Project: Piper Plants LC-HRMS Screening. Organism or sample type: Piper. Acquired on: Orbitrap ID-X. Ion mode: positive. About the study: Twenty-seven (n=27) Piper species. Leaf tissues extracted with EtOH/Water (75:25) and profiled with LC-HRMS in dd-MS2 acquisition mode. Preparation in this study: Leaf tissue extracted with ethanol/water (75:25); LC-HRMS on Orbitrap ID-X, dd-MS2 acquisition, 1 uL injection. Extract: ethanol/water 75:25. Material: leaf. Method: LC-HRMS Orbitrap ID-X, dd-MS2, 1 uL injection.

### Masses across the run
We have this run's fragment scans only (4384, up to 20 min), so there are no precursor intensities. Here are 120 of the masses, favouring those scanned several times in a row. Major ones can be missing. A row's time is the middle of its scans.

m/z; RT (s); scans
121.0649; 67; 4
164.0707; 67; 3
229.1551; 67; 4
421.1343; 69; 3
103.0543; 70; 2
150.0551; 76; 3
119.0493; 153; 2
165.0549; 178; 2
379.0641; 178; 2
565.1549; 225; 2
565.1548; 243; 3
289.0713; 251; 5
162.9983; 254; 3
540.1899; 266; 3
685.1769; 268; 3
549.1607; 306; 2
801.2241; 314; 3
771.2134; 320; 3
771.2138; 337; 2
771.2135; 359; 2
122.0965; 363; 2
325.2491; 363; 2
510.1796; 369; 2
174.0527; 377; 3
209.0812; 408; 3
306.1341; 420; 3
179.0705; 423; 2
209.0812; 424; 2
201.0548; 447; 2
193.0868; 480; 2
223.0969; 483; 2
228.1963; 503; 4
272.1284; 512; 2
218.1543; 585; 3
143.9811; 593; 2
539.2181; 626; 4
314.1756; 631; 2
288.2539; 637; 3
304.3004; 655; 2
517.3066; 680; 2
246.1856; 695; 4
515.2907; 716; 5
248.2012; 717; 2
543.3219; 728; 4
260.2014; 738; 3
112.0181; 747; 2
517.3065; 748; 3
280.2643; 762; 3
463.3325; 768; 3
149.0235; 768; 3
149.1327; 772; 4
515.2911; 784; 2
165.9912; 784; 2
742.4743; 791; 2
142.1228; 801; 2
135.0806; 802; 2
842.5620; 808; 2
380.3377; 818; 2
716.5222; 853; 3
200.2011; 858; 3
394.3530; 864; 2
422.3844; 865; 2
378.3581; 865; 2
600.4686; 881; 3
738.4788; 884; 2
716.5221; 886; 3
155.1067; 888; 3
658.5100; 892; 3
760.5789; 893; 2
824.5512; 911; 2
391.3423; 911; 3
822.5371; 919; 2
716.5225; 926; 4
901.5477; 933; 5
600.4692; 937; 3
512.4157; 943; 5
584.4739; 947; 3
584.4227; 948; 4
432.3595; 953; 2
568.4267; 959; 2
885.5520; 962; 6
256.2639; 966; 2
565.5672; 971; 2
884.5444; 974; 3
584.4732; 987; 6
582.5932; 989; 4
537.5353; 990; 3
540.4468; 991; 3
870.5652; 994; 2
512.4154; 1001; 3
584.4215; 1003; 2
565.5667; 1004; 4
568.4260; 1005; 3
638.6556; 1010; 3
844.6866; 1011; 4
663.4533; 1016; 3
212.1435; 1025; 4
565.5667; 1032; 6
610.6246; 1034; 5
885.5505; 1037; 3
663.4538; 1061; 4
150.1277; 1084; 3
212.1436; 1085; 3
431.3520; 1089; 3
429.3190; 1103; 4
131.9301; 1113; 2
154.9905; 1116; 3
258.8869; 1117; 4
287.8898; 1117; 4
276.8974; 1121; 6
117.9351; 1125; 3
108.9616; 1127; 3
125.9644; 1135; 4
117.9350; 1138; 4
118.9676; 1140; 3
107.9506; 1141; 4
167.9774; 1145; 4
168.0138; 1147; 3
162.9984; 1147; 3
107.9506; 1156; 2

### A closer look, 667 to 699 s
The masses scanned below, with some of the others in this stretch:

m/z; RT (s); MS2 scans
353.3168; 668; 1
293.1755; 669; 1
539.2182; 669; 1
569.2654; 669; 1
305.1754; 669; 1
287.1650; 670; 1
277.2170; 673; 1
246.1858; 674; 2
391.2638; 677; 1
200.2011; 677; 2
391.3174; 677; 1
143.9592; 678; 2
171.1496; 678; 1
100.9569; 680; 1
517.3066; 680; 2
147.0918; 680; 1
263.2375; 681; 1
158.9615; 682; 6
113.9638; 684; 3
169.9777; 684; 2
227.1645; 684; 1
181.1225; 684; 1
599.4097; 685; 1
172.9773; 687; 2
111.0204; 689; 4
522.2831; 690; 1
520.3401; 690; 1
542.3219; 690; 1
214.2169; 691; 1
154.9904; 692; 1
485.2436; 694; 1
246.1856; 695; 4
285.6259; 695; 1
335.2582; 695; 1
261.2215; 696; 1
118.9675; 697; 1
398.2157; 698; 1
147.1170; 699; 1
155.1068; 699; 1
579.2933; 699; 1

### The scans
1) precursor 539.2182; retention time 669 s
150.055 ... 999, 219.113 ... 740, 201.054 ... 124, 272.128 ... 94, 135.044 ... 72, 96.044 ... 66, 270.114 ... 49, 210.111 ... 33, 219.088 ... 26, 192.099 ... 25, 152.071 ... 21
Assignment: Ranked ion formulas (unconfirmed): C32H31N2O6+ 0.52. The first would be C32H30N2O6 as [M+H]+. Under C32H31N2O6+: fragment formulas: 272.128 C16H18NO3+, 219.113 C12H15N2O2+, 201.054 C12H9O3+, 150.055 C8H8NO2+, 135.044 C8H7O2+, 96.044 C5H6NO+. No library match.

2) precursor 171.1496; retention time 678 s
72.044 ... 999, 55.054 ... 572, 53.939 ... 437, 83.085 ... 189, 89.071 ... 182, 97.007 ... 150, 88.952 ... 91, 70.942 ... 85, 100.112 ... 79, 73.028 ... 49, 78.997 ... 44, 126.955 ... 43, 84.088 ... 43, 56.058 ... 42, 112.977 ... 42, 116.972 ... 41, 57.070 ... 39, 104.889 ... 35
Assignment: Best ion formula, uncertain: C9H19N2O+. The call may need more than this one scan. Confidence 0.60.
Peak assignments: 55.054 C4H7+; 72.044 C3H6NO+; 83.085 C6H11+; 89.071 C3H9N2O+; 100.112 C6H14N+

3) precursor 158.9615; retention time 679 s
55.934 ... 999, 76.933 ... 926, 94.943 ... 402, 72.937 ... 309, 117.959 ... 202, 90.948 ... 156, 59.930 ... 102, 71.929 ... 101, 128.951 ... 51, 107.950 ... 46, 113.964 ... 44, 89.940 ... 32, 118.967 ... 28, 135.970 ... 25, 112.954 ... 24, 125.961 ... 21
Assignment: Reads as salt cluster ion. Confidence 0.80.

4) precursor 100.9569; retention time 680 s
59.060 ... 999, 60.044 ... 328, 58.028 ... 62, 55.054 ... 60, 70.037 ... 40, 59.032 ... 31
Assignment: No formula scored well. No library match.

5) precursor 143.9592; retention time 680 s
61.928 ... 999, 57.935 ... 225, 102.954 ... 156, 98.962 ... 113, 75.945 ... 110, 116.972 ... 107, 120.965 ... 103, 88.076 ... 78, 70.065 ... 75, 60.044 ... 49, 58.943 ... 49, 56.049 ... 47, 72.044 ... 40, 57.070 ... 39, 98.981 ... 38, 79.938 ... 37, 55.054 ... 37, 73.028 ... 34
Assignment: Reads as inorganic or metal-containing ion. Confidence 0.80.

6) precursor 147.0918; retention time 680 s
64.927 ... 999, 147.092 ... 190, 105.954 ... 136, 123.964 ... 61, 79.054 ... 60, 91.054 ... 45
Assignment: The ion is C9H11N2+. A better scan would help confirm this. Some main peaks are unassigned, so the spectrum may be mixed.

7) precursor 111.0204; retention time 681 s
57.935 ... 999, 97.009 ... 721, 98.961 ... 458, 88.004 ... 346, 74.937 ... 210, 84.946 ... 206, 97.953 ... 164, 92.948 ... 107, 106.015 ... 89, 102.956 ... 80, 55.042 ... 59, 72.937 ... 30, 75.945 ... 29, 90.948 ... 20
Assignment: Reads as inorganic or metal-containing ion. Confidence 0.80.

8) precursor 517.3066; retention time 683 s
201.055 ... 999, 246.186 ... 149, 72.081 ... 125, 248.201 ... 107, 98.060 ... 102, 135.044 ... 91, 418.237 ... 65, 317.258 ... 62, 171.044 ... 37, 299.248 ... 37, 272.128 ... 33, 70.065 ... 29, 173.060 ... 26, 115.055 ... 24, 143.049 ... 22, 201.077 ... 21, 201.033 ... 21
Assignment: Ranked ion formulas (unconfirmed): C32H41N2O4+ 0.55. The first would be C32H40N2O4 as [M+H]+. Under C32H41N2O4+: assigned ions: 418.237 C27H32NO3+, 317.258 C20H33N2O+, 248.201 C16H26NO+, 246.186 C16H24NO+, 201.055 C12H9O3+, 135.044 C8H7O2+, 98.060 C5H8NO+, 72.081 C4H10N+. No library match.

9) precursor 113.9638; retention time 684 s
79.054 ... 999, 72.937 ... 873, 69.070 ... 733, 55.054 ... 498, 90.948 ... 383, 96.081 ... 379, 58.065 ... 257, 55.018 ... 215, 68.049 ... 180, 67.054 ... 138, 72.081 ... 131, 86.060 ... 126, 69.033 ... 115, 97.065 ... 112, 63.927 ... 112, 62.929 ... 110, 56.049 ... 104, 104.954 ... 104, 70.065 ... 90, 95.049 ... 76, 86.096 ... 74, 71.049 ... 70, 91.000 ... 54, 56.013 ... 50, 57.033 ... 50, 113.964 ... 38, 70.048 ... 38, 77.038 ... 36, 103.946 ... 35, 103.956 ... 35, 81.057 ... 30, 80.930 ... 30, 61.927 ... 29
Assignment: No formula scored well. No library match.

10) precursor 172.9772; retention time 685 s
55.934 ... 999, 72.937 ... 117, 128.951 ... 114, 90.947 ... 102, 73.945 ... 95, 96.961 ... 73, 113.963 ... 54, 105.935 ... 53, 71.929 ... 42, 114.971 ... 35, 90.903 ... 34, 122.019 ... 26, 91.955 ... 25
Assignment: Reads as inorganic or metal-containing ion. Confidence 0.80.

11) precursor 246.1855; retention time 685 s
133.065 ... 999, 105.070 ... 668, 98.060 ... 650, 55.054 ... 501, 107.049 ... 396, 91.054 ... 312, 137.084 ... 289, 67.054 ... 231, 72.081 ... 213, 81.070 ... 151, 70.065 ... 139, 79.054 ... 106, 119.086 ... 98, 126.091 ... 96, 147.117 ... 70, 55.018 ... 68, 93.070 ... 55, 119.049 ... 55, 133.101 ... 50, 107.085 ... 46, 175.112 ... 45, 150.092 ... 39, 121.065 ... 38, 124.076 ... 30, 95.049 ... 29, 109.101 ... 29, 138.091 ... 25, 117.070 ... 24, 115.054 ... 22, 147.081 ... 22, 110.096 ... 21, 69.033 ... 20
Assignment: The ion is C16H24NO+. Confidence 0.99.
Peak assignments: 55.018 C3H3O+; 55.054 C4H7+; 67.054 C5H7+; 70.065 C4H8N+; 72.081 C4H10N+; 79.054 C6H7+; 81.070 C6H9+; 91.054 C7H7+; 93.070 C7H9+; 98.060 C5H8NO+; 105.070 C8H9+; 107.049 C7H7O+; 107.085 C8H11+; 119.049 C8H7O+; 119.086 C9H11+; 126.091 C7H12NO+; 133.065 C9H9O+; 133.101 C10H13+; 137.084 C8H11NO+•; 147.117 C11H15+; 175.112 C12H15O+

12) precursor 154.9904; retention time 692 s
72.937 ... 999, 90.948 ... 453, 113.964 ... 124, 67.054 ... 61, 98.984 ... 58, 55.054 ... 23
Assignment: Reads as inorganic or metal-containing ion. Confidence 0.80.

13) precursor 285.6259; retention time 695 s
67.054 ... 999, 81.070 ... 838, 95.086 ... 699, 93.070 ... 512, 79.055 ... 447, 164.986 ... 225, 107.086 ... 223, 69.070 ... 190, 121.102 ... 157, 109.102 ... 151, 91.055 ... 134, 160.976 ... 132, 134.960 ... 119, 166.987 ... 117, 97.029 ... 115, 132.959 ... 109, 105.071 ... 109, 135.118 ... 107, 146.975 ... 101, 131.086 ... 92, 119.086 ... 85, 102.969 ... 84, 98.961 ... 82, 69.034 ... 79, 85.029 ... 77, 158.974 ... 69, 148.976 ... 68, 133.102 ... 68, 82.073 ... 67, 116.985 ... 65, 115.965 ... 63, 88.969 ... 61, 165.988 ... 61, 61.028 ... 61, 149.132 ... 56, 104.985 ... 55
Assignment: Fragments with one fitting formula: 85.029 C4H5O2+, 81.070 C6H9+, 79.055 C6H7+, 69.070 C5H9+, 69.034 C4H5O+, 67.054 C5H7+, 61.028 C2H5O2+. No formula scored well. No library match.

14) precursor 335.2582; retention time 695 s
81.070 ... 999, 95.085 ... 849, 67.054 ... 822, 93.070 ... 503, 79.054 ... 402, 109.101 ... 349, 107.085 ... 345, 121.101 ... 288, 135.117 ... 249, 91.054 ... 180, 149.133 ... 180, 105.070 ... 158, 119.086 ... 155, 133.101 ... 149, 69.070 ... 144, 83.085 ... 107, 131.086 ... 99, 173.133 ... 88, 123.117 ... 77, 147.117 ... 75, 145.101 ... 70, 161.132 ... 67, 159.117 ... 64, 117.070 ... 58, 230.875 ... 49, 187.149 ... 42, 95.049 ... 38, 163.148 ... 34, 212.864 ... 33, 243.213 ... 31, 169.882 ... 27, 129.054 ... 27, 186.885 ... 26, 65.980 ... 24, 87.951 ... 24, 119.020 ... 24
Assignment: The ion is C21H35O3+. Confidence 1.00.
Peak assignments: 67.054 C5H7+; 69.070 C5H9+; 79.054 C6H7+; 81.070 C6H9+; 83.085 C6H11+; 91.054 C7H7+; 93.070 C7H9+; 95.085 C7H11+; 105.070 C8H9+; 107.085 C8H11+; 109.101 C8H13+; 117.070 C9H9+; 119.086 C9H11+; 121.101 C9H13+; 123.117 C9H15+; 131.086 C10H11+; 133.101 C10H13+; 135.117 C10H15+; 145.101 C11H13+; 147.117 C11H15+; 149.133 C11H17+; 159.117 C12H15+; 161.132 C12H17+; 173.133 C13H17+; 187.149 C14H19+

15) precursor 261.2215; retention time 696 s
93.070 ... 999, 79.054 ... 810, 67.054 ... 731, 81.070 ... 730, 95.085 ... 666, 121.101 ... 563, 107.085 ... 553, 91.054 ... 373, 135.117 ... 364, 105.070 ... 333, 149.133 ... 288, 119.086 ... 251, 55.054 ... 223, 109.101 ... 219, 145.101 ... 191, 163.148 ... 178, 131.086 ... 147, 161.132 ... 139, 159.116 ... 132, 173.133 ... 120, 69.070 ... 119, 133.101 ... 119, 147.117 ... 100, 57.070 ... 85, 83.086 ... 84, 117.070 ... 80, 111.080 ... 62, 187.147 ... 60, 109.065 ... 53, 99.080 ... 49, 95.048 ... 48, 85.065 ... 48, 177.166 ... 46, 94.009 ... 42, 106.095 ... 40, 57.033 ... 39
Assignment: The ion is C18H29O+. Confidence 1.00.
Peak assignments: 55.054 C4H7+; 57.070 C4H9+; 67.054 C5H7+; 69.070 C5H9+; 79.054 C6H7+; 81.070 C6H9+; 83.086 C6H11+; 85.065 C5H9O+; 91.054 C7H7+; 93.070 C7H9+; 95.048 C6H7O+; 95.085 C7H11+; 99.080 C6H11O+; 105.070 C8H9+; 107.085 C8H11+; 109.065 C7H9O+; 109.101 C8H13+; 111.080 C7H11O+; 117.070 C9H9+; 119.086 C9H11+; 121.101 C9H13+; 131.086 C10H11+; 133.101 C10H13+; 135.117 C10H15+; 145.101 C11H13+; 147.117 C11H15+; 149.133 C11H17+; 159.116 C12H15+; 161.132 C12H17+; 163.148 C12H19+; 173.133 C13H17+; 187.147 C14H19+

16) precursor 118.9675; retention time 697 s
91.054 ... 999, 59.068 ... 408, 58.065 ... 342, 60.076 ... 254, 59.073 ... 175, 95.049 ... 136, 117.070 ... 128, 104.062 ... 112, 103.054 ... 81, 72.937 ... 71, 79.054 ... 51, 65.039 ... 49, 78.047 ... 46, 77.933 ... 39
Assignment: No formula scored well. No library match.

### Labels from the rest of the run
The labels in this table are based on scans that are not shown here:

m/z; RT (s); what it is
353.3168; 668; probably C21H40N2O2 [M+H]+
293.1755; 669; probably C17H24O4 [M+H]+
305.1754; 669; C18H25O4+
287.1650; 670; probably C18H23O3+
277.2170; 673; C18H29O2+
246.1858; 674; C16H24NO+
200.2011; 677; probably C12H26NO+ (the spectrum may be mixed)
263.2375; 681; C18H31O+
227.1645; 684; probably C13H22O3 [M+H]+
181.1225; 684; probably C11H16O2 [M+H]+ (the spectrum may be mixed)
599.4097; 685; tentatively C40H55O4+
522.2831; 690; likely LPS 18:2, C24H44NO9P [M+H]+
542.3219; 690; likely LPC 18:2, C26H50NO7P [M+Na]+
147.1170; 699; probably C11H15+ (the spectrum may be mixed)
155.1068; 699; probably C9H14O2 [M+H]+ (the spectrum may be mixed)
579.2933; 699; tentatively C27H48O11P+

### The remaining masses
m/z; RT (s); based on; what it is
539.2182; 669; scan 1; not assigned
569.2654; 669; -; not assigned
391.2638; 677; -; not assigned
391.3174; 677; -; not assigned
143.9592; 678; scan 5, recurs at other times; probably an inorganic or metal-containing ion (perhaps background, or a peak's tail)
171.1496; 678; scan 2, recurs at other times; tentatively C9H19N2O+ (perhaps background, or a peak's tail)
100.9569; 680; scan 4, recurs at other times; not assigned (perhaps background, or a peak's tail)
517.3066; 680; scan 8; not assigned
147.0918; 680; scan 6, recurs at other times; probably C9H11N2+ (the spectrum may be mixed) (perhaps background, or a peak's tail)
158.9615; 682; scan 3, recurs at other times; probably a salt cluster ion (perhaps background, or a peak's tail)
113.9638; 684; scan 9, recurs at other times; not assigned (perhaps background, or a peak's tail)
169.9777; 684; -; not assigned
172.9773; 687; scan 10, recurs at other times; probably an inorganic or metal-containing ion (perhaps background, or a peak's tail)
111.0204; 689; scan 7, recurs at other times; probably an inorganic or metal-containing ion (perhaps background, or a peak's tail)
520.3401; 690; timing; probably [M+H]+ of the molecule that gives 542.3219 (likely LPC 18:2)
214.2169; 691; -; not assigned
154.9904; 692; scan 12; probably an inorganic or metal-containing ion
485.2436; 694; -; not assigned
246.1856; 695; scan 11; C16H24NO+
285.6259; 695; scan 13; not assigned
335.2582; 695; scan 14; C21H35O3+
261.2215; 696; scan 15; C18H29O+
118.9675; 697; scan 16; not assigned
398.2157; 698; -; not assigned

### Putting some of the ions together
- At 690 s, 2 masses probably come from one molecule, likely LPC 18:2 (C26H50NO7P): 542.3219 [M+Na]+ and 520.3401 [M+H]+.